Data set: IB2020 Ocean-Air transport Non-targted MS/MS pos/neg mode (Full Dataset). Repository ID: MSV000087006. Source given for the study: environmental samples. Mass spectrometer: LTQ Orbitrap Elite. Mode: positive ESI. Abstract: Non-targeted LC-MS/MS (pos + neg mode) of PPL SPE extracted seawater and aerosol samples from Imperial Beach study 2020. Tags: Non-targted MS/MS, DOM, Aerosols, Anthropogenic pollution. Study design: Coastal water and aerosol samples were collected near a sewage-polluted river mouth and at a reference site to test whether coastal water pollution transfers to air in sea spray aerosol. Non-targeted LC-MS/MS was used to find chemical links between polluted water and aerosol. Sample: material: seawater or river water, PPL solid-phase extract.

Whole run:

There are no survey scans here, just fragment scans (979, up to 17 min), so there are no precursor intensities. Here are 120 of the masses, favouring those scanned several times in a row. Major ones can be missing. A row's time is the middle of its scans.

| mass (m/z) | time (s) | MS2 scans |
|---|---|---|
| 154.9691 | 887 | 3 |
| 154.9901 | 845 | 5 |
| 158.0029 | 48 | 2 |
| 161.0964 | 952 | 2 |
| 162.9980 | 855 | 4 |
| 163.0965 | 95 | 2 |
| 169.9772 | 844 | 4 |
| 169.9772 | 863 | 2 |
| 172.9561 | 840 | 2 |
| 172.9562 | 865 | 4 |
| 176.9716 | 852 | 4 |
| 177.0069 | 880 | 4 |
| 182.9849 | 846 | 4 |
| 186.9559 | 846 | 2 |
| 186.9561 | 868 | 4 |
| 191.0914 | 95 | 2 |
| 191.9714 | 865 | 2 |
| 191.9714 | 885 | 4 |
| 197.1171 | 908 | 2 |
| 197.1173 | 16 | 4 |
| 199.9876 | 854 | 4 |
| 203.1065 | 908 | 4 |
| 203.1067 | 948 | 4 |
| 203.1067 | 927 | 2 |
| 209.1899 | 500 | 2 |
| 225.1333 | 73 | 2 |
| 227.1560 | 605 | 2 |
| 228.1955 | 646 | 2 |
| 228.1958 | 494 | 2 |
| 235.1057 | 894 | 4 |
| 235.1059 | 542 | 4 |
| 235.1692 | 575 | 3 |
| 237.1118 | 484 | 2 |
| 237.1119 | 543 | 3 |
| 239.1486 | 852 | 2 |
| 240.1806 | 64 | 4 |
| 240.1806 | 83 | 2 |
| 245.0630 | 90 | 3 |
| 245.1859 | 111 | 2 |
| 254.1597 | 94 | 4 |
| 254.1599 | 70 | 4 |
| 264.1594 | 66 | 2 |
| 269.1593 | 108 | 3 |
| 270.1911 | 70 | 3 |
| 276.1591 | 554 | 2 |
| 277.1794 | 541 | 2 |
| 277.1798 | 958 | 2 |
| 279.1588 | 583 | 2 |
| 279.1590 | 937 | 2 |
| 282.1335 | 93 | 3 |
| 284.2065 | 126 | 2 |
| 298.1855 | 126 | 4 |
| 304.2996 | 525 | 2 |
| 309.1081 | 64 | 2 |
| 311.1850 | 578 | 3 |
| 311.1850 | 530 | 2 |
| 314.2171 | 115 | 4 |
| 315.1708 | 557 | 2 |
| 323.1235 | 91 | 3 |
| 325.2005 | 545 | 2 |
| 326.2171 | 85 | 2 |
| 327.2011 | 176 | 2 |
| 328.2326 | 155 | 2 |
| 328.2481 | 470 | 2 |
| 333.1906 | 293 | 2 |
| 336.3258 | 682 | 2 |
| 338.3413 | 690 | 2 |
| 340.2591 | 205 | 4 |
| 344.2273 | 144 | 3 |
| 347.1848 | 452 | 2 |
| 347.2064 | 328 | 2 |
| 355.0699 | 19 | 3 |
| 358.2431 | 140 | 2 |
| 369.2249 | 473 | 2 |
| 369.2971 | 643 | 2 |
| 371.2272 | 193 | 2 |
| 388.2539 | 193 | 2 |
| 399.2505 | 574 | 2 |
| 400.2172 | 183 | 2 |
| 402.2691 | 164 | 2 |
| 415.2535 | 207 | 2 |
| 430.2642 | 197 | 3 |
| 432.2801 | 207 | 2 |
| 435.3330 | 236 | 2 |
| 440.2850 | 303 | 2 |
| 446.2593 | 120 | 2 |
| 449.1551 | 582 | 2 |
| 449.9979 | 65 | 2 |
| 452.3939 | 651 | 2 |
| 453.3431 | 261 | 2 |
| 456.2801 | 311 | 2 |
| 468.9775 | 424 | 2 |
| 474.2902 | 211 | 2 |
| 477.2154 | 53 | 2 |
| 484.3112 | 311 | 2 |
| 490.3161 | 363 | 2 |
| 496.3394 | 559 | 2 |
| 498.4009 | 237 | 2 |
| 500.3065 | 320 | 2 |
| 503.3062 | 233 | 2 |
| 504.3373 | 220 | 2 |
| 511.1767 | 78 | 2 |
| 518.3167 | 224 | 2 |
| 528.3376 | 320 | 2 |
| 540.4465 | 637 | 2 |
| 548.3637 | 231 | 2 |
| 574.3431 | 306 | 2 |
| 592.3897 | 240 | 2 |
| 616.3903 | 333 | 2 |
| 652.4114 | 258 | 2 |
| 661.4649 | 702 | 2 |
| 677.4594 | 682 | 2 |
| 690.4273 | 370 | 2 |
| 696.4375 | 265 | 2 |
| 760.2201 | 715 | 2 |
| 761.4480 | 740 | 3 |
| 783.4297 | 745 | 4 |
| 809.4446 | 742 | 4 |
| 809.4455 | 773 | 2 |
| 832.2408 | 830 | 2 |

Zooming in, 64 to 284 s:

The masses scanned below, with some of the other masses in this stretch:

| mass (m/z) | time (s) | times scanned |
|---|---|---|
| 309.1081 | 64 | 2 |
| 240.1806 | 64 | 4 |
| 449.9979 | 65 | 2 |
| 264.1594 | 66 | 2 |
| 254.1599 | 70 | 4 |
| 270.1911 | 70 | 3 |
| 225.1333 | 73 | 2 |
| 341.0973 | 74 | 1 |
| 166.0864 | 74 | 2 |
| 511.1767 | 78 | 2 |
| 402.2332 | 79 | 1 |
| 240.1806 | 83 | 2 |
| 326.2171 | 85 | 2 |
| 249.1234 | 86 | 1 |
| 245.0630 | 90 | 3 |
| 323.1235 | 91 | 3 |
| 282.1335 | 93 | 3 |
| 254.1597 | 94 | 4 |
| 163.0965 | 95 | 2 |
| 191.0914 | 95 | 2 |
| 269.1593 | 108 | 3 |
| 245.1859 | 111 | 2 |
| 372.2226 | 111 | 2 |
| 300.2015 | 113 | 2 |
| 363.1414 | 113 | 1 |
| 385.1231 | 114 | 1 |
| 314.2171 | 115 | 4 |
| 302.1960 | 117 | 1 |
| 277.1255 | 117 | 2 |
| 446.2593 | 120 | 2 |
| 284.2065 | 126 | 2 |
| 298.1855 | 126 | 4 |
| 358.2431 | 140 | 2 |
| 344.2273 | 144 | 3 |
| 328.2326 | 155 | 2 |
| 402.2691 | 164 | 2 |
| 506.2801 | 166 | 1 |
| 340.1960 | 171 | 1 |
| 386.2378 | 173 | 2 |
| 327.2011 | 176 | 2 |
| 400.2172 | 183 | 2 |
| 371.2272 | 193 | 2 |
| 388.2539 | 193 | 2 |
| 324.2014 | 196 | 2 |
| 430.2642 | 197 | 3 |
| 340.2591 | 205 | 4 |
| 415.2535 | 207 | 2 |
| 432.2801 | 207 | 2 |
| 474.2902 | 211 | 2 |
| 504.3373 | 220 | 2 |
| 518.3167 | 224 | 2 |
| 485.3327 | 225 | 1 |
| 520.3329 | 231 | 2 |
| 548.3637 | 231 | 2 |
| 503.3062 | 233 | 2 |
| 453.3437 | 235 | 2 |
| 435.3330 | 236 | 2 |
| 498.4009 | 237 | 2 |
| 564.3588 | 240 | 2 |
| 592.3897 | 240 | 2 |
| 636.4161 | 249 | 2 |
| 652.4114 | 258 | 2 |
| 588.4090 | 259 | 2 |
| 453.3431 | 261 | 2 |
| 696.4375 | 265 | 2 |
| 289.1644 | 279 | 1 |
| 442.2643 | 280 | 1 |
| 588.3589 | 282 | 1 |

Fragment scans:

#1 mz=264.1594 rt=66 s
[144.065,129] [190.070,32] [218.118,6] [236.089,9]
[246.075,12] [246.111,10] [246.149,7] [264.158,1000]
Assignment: The ion is C15H22NO3+. This scan alone may not settle the call. (p = 0.93).
Annotated peaks:
- 144.065 = C6H10NO3+
- 264.158 = C15H22NO3+ (precursor)

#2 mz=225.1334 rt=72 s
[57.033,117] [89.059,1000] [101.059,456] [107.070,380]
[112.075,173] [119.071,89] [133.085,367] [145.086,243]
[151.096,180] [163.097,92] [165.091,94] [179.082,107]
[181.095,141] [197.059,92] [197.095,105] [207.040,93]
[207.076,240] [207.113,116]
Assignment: Fragments with one fitting formula: 163.097 C8H11N4+, 151.096 C6H15O4+, 133.085 C6H13O3+, 112.075 C6H10NO+, 107.070 C4H11O3+, 89.059 C4H9O2+.

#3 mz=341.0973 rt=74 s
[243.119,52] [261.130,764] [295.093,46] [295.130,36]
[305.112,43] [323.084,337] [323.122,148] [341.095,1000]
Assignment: Best ion formula, uncertain: C10H23NaO9P+. (p = 0.68).
Structure candidates for C10H23O9P [M+Na]+, most likely first:
- O=P(O)(O)OCCOCCOCCOCCOCCO (in silico): 0.10
- other: 0.90
Annotated peaks:
- 243.119 = C10H20NaO5+ loss of H3PO4
- 261.130 = C10H22NaO6+ loss of HPO3
- 323.084 = C10H21NaO8P+ loss of H2O
- 341.095 = C10H23NaO9P+ (precursor)

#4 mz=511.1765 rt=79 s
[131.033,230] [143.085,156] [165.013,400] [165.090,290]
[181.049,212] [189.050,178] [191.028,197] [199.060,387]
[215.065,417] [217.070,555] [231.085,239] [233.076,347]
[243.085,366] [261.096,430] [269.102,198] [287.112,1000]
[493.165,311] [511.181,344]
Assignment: Fragments with one fitting formula: 143.085 C11H11+, 131.033 C5H7O4+.

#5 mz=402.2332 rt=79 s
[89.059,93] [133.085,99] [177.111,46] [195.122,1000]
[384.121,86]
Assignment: Fragments with one fitting formula: 133.085 C6H13O3+, 89.059 C4H9O2+. Candidate ion formulas, none certain: C16H36NO10+, score 0.24.

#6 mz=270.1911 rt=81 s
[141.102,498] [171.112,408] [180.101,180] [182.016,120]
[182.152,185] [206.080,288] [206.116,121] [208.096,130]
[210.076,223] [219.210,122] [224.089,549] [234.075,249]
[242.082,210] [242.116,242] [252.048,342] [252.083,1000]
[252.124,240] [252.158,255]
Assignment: Fragments with one fitting formula: 171.112 C8H15N2O2+, 141.102 C7H13N2O+.

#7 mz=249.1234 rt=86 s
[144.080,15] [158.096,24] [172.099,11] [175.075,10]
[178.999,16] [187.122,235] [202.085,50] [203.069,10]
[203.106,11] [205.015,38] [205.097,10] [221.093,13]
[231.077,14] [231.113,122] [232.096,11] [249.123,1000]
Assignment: Likely formula C13H16N2O3 ([M+H]+, ion C13H17N2O3+). (p = 0.71).
Annotated peaks:
- 144.080 = C10H10N+
- 158.096 = C11H12N+ loss of C2H5NO3
- 175.075 = C11H11O2+ loss of C2H6N2O
- 187.122 = C12H15N2+ loss of CH2O3
- 202.085 = C12H12NO2+ loss of CH5NO
- 203.069 = C12H11O3+ loss of CH6N2
- 205.097 = C11H13N2O2+ loss of C2H4O
- 231.113 = C13H15N2O2+ loss of H2O
- 232.096 = C13H14NO3+ loss of NH3
- 249.123 = C13H17N2O3+ (precursor)

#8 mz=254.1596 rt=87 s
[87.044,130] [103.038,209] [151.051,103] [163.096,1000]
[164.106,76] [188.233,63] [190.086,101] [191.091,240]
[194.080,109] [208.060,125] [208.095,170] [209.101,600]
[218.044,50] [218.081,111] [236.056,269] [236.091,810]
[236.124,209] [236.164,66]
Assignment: Likely formula C10H20O6 ([M+NH4]+, ion C10H24NO6+). This scan alone may not settle the call. (p = 0.74).
Annotated peaks:
- 87.044 = C4H7O2+
- 103.038 = C4H7O3+
- 163.096 = C7H15O4+ loss of C3H9NO2
- 164.106 = C10H14NO+
- 191.091 = C8H15O5+
- 209.101 = C8H17O6+ loss of C2H7N

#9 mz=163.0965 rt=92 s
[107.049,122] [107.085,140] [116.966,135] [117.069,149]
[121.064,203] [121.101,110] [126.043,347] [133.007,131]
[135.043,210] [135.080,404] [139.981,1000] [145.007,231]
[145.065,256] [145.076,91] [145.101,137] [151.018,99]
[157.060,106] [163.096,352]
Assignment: Best ion formula, uncertain: C7H15O4+. May be an in-source fragment.

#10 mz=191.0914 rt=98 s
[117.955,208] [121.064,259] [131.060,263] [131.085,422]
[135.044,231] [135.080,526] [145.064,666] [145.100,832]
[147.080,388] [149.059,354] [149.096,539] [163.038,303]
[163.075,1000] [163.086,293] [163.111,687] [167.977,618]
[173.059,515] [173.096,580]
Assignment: Fragments with one fitting formula: 145.100 C11H13+, 135.080 C9H11O+, 131.085 C10H11+, 131.060 C8H7N2+.

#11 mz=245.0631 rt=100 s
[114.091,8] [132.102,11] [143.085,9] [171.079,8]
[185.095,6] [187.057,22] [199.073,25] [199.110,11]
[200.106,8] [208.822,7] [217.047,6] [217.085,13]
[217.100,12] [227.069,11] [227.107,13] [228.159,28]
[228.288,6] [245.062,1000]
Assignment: Fragments with one fitting formula: 143.085 C11H11+.

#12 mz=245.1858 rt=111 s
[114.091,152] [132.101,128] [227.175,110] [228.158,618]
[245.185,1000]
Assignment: [M+H]+ of C12H24N2O3, probably N-(6-aminohexanoyl)-6-aminohexanoic acid, NCCCCCC(=O)NCCCCCC(=O)O. (p = 0.74). Class: Fatty Acyls.
Structure candidates for C12H24N2O3 [M+H]+, most likely first:
- N-(6-aminohexanoyl)-6-aminohexanoic acid, NCCCCCC(=O)NCCCCCC(=O)O: 0.74
- other: 0.26
Annotated peaks:
- 114.091 = C6H12NO+ (*C(=O)CCCCCN)
- 132.101 = C6H14NO2+ (*NCCCCCC(=O)O)
- 227.175 = C12H23N2O2+ loss of H2O
- 228.158 = C12H22NO3+ loss of NH3
- 245.185 = C12H25N2O3+ (precursor)

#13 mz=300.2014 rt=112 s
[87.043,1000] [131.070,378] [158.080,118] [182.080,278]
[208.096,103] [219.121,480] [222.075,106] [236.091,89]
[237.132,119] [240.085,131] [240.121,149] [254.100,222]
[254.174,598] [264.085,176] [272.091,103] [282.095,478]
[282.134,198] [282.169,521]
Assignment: Best ion formula, uncertain: C12H30NO7+. This scan alone may not settle the call.

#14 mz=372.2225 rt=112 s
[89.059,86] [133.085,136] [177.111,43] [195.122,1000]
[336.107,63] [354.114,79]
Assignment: Likely formula C15H30O9 ([M+NH4]+, ion C15H34NO9+). (p = 0.87).
Structure candidates for C15H30O9 [M+NH4]+, most likely first:
- O=C(O)CCOCCOCCOCCOCCOCCOCCO: 0.11
- O=COCCOCCOCCOCCOCCOCCOCCO (in silico): 0.06
- other: 0.83
Annotated peaks:
- 89.059 = C4H9O2+
- 133.085 = C6H13O3+
- 177.111 = C8H17O4+
- 195.122 = C8H19O5+

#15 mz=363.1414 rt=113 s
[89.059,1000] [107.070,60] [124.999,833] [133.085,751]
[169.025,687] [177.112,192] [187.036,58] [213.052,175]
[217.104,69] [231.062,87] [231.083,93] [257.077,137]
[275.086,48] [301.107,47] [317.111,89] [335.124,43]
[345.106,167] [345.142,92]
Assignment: [M+H]+ of C12H27O10P; best candidate, uncertain: hexaethylene glycol monophosphate, O=P(O)(O)OCCOCCOCCOCCOCCOCCO. (p = 0.64). Class: Organic phosphoric acids and derivatives.
Structure candidates for C12H27O10P [M+H]+, most likely first:
- hexaethylene glycol monophosphate, O=P(O)(O)OCCOCCOCCOCCOCCOCCO: 0.64
- bis[2-[2-(2-hydroxyethoxy)ethoxy]ethyl] hydrogen phosphate, O=P(O)(OCCOCCOCCO)OCCOCCOCCO: 0.11
- other: 0.25
Annotated peaks:
- 89.059 = C4H9O2+
- 107.070 = C4H11O3+
- 124.999 = C2H6O4P+
- 133.085 = C6H13O3+
- 169.025 = C4H10O5P+
- 177.112 = C8H17O4+
- 187.036 = C4H12O6P+
- 213.052 = C6H14O6P+
- 231.062 = C6H16O7P+
- 257.077 = C8H18O7P+

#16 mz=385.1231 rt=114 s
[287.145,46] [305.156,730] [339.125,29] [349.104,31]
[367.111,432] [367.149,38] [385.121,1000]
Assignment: Appears at about the same time as scan 15, and together they fit one molecule, C12H27O10P, as [M+H]+ there and [M+Na]+ here. [M+Na]+ of C12H27O10P; best candidate, uncertain: hexaethylene glycol monophosphate, O=P(O)(O)OCCOCCOCCOCCOCCOCCO. (p = 0.62). Class: Organic phosphoric acids and derivatives.
Structure candidates for C12H27O10P [M+Na]+, most likely first:
- hexaethylene glycol monophosphate, O=P(O)(O)OCCOCCOCCOCCOCCOCCO: 0.62
- other: 0.38
Annotated peaks:
- 287.145 = C12H24NaO6+ loss of H3PO4
- 305.156 = C12H26NaO7+ loss of HPO3
- 367.111 = C12H25NaO9P+ loss of H2O
- 385.121 = C12H27NaO10P+ (precursor)

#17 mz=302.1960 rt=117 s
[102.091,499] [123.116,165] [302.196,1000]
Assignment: [M+H]+ of C15H27NO5; best candidate, uncertain: CC1(C)CC(OC(=O)CCC(=O)O)CC(C)(C)N1CCO. (p = 0.65).
Structure candidates for C15H27NO5 [M+H]+, most likely first:
- CC1(C)CC(OC(=O)CCC(=O)O)CC(C)(C)N1CCO: 0.65
- CC1(C)CC(O)CC(C)(C)N1CCOC(=O)CCC(=O)O: 0.05
- CCON1C(C)(C)CC(OC(=O)CCC(=O)O)CC1(C)C: 0.04
- CC(O)N1C(C)(C)CC(OC(=O)CCC(=O)O)CC1(C)C: 0.03
- other: 0.23
Annotated peaks:
- 102.091 = C5H12NO+
- 123.116 = C9H15+
- 302.196 = C15H28NO5+ (precursor)

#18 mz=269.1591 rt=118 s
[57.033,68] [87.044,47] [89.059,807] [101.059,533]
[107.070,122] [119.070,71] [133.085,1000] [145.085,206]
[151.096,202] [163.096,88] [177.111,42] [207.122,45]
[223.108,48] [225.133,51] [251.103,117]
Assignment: Candidate ion formulas, none certain: C11H25O7+, score 0.84. If right, neutral C11H24O7, [M+H]+. If C11H25O7+: assigned ions: 225.133 C9H21O6+, 207.122 C9H19O5+, 177.111 C8H17O4+, 163.096 C7H15O4+, 151.096 C6H15O4+, 145.085 C7H13O3+, 133.085 C6H13O3+, 119.070 C5H11O3+, 107.070 C4H11O3+, 101.059 C5H9O2+, 89.059 C4H9O2+, 87.044 C4H7O2+, 57.033 C3H5O+.

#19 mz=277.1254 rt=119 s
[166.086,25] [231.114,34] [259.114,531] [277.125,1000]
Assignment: Likely formula C10H22O7 ([M+Na]+, ion C10H22NaO7+). This scan alone may not settle the call. (p = 0.79).
Annotated peaks:
- 259.114 = C10H20NaO6+ loss of H2O
- 277.125 = C10H22NaO7+ (precursor)

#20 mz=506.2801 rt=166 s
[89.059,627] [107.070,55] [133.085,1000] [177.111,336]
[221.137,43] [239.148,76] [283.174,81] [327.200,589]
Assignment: Likely formula C20H40O13 ([M+NH4]+, ion C20H44NO13+). (p = 0.96).
Structure candidates for C20H40O13 [M+NH4]+, most likely first:
- OCCOCCOCCOCCOCCOCCOCCOC1OC(CO)C(O)C(O)C1O (in silico): 0.20
- other: 0.80
Annotated peaks:
- 89.059 = C4H9O2+
- 107.070 = C4H11O3+
- 133.085 = C6H13O3+
- 177.111 = C8H17O4+
- 221.137 = C10H21O5+
- 239.148 = C10H23O6+
- 283.174 = C12H27O7+
- 327.200 = C14H31O8+

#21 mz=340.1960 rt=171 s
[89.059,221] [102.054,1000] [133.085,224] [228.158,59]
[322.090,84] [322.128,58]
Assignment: Likely formula C14H29NO8 ([M+H]+, ion C14H30NO8+). (p = 0.96).
Annotated peaks:
- 89.059 = C4H9O2+
- 102.054 = C4H8NO2+
- 133.085 = C6H13O3+
- 228.158 = C12H22NO3+

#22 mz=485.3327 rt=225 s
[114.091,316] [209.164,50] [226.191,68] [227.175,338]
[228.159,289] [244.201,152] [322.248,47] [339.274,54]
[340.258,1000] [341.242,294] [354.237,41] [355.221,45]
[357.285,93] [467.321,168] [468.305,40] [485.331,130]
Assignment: Likely formula C24H44N4O6 ([M+H]+, ion C24H45N4O6+). (p = 0.97).
Structure candidates for C24H44N4O6 [M+H]+, most likely first:
- NC(=O)CCCCCNC(=O)CCCCCNC(=O)CCCCCNC(=O)CCCCC(=O)O (in silico): 0.13
- other: 0.87
Annotated peaks:
- 114.091 = C6H12NO+
- 209.164 = C12H21N2O+
- 226.191 = C12H24N3O+
- 227.175 = C12H23N2O2+
- 228.159 = C12H22NO3+
- 244.201 = C12H26N3O2+
- 322.248 = C18H32N3O2+
- 339.274 = C18H35N4O2+
- 340.258 = C18H34N3O3+
- 341.242 = C18H33N2O4+
- 354.237 = C18H32N3O4+
- 355.221 = C18H31N2O5+
- 357.285 = C18H37N4O3+
- 467.321 = C24H43N4O5+ loss of H2O
- 468.305 = C24H42N3O6+ loss of NH3
- 485.331 = C24H45N4O6+ (precursor)

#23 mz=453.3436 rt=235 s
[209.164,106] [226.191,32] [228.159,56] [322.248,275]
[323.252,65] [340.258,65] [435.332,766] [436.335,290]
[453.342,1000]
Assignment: [M+H]+ of C24H44N4O4; best candidate, uncertain: O=C1CCCCCNC(=O)CCCCCNC(=O)CCCCCNC(=O)CCCCCN1. (p = 0.65).
Structure candidates for C24H44N4O4 [M+H]+, most likely first:
- O=C1CCCCCNC(=O)CCCCCNC(=O)CCCCCNC(=O)CCCCCN1: 0.65
- other: 0.35
Annotated peaks:
- 209.164 = C12H21N2O+
- 226.191 = C12H24N3O+
- 228.159 = C12H22NO3+
- 322.248 = C18H32N3O2+
- 340.258 = C18H34N3O3+
- 435.332 = C24H43N4O3+ loss of H2O
- 453.342 = C24H45N4O4+ (precursor)

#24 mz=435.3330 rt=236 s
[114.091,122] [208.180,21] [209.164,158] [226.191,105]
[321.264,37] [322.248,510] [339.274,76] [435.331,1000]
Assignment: Comes out with scan 23, and together they fit one molecule, C24H44N4O4, as [M+H]+ there and [M+H-H2O]+ here. That would make the ion C24H43N4O3+.
Annotated peaks:
- 114.091 = C6H12NO+
- 208.180 = C12H22N3+
- 209.164 = C12H21N2O+
- 226.191 = C12H24N3O+
- 321.264 = C18H33N4O+
- 322.248 = C18H32N3O2+
- 339.274 = C18H35N4O2+ loss of C6H8O
- 435.331 = C24H43N4O3+ (precursor)

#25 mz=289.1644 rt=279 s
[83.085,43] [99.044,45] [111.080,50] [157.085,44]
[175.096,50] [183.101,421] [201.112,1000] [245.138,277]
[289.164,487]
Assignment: Likely formula C14H24O6 ([M+H]+, ion C14H25O6+). (p = 0.96).
Structure candidates for C14H24O6 [M+H]+, most likely first:
- O=C1CCCCCCC(=O)OCCOCCOCCO1 (in silico): 0.16
- other: 0.84
Annotated peaks:
- 83.085 = C6H11+
- 99.044 = C5H7O2+
- 111.080 = C7H11O+
- 157.085 = C8H13O3+
- 175.096 = C8H15O4+
- 183.101 = C10H15O3+
- 201.112 = C10H17O4+ loss of C4H8O2
- 245.138 = C12H21O5+ loss of C2H4O
- 289.164 = C14H25O6+ (precursor)

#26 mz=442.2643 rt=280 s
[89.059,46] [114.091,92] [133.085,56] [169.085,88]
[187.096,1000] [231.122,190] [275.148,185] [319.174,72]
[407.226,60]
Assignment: Likely formula C19H36O10 ([M+NH4]+, ion C19H40NO10+). (p = 0.95).
Structure candidates for C19H36O10 [M+NH4]+, most likely first:
- O=C(O)CCCCCC(=O)OCCOCCOCCOCCOCCOCCO (in silico): 0.16
- other: 0.84
Annotated peaks:
- 89.059 = C4H9O2+
- 133.085 = C6H13O3+
- 169.085 = C9H13O3+
- 187.096 = C9H15O4+
- 231.122 = C11H19O5+
- 407.226 = C19H35O9+ loss of H2O + NH3

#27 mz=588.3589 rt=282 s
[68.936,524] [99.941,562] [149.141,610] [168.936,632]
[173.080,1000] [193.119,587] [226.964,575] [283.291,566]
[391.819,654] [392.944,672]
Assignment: Best ion formula, uncertain: C26H54NO13+.

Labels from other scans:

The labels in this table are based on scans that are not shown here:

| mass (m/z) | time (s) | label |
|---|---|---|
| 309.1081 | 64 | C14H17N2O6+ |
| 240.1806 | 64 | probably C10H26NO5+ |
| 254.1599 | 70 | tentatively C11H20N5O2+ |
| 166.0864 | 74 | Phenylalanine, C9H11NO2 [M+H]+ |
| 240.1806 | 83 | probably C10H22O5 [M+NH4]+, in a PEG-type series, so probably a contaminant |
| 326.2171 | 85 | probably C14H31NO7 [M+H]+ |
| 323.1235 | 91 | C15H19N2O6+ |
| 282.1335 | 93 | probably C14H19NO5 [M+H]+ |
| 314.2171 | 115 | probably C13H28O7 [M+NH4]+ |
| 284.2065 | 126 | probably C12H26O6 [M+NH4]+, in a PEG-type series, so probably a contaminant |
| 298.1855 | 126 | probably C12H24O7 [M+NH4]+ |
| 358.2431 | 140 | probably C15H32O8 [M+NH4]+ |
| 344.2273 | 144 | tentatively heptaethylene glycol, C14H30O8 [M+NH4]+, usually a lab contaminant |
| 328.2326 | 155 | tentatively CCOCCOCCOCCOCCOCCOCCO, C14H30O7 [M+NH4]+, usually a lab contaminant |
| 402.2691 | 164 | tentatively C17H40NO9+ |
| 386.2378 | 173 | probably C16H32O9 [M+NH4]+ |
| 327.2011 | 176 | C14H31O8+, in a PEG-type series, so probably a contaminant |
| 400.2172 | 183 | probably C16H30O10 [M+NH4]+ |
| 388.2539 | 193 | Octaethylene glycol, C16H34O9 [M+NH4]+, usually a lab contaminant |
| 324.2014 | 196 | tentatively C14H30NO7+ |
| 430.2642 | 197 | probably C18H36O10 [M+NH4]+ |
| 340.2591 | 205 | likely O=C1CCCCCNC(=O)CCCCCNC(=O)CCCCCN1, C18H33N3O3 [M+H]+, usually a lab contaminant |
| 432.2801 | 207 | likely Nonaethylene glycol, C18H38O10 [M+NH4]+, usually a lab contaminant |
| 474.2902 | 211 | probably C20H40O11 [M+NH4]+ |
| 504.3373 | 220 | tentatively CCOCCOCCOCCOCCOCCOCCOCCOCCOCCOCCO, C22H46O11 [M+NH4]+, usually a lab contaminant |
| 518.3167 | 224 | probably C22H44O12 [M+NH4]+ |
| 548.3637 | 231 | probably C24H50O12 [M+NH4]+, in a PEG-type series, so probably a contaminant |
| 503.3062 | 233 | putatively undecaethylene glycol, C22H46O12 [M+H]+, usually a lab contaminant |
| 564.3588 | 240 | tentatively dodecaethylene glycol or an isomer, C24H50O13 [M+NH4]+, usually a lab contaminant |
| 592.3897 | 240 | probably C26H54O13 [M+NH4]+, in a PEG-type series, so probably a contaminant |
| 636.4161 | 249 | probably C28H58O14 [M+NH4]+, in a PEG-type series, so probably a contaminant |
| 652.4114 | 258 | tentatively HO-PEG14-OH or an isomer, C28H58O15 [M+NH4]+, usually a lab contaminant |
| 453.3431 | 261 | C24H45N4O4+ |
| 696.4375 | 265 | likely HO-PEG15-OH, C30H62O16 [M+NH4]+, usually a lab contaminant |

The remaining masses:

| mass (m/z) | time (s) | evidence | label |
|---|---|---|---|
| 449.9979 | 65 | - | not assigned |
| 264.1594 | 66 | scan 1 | probably C15H22NO3+ |
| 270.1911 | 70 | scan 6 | not assigned |
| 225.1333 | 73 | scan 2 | not assigned |
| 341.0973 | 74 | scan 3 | tentatively C10H23NaO9P+ |
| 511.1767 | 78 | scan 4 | not assigned |
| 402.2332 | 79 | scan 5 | not assigned |
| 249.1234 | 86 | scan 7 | probably C13H16N2O3 [M+H]+ |
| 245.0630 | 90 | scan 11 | not assigned |
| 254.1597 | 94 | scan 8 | probably C10H20O6 [M+NH4]+ |
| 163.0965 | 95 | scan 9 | tentatively C7H15O4+ |
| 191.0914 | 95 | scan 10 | not assigned |
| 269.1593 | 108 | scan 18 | not assigned |
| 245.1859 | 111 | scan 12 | likely N-(6-aminohexanoyl)-6-aminohexanoic acid, C12H24N2O3 [M+H]+, usually a lab contaminant |
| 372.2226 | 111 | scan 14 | probably C15H30O9 [M+NH4]+ |
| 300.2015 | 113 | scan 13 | tentatively C12H30NO7+, in a PEG-type series, so probably a contaminant |
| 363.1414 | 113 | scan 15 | tentatively hexaethylene glycol monophosphate, C12H27O10P [M+H]+, usually a lab contaminant |
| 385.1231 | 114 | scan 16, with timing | probably [M+Na]+ of the molecule that gives 363.1414 (tentatively hexaethylene glycol monophosphate), usually a lab contaminant |
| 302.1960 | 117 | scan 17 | tentatively CC1(C)CC(OC(=O)CCC(=O)O)CC(C)(C)N1CCO, C15H27NO5 [M+H]+, usually a lab contaminant |
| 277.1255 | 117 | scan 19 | probably C10H22O7 [M+Na]+ |
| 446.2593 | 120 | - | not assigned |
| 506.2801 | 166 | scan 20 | probably C20H40O13 [M+NH4]+ |
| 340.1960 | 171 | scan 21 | probably C14H29NO8 [M+H]+ |
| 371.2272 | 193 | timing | probably [M+H]+ of the molecule that gives 388.2539 (Octaethylene glycol), usually a lab contaminant |
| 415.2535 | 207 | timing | probably [M+H]+ of the molecule that gives 432.2801 (likely Nonaethylene glycol), usually a lab contaminant |
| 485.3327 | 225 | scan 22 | probably C24H44N4O6 [M+H]+ |
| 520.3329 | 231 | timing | probably [M+NH4]+ of the molecule that gives 503.3062 (putatively undecaethylene glycol), usually a lab contaminant |
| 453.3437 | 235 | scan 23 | tentatively O=C1CCCCCNC(=O)CCCCCNC(=O)CCCCCNC(=O)CCCCCN1, C24H44N4O4 [M+H]+, usually a lab contaminant |
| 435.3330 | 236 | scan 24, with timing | probably [M+H-H2O]+ of the molecule that gives 453.3437 (tentatively O=C1CCCCCNC(=O)CCCCCNC(=O)CCCCCNC(=O)CCCCCN1), usually a lab contaminant |
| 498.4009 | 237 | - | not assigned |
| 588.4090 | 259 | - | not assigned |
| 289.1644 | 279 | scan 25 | probably C14H24O6 [M+H]+ |
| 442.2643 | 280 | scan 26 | probably C19H36O10 [M+NH4]+, in a PEG-type series, so probably a contaminant |
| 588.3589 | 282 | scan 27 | tentatively C26H54NO13+ |

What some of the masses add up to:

- At 113 s, 2 masses probably come from one molecule, tentatively hexaethylene glycol monophosphate (C12H27O10P), usually a lab contaminant: 363.1414 [M+H]+ and 385.1231 [M+Na]+.
- At 193 s, 2 masses probably come from one molecule, Octaethylene glycol (C16H34O9), usually a lab contaminant: 388.2539 [M+NH4]+ and 371.2272 [M+H]+.
- At 207 s, 2 masses probably come from one molecule, likely Nonaethylene glycol (C18H38O10), usually a lab contaminant: 432.2801 [M+NH4]+ and 415.2535 [M+H]+.
- At 233 s, 2 masses probably come from one molecule, putatively undecaethylene glycol (C22H46O12), usually a lab contaminant: 503.3062 [M+H]+ and 520.3329 [M+NH4]+.
- At 235 s, 2 masses probably come from one molecule, tentatively O=C1CCCCCNC(=O)CCCCCNC(=O)CCCCCNC(=O)CCCCCN1 (C24H44N4O4), usually a lab contaminant: 453.3437 [M+H]+ and 435.3330 [M+H-H2O]+.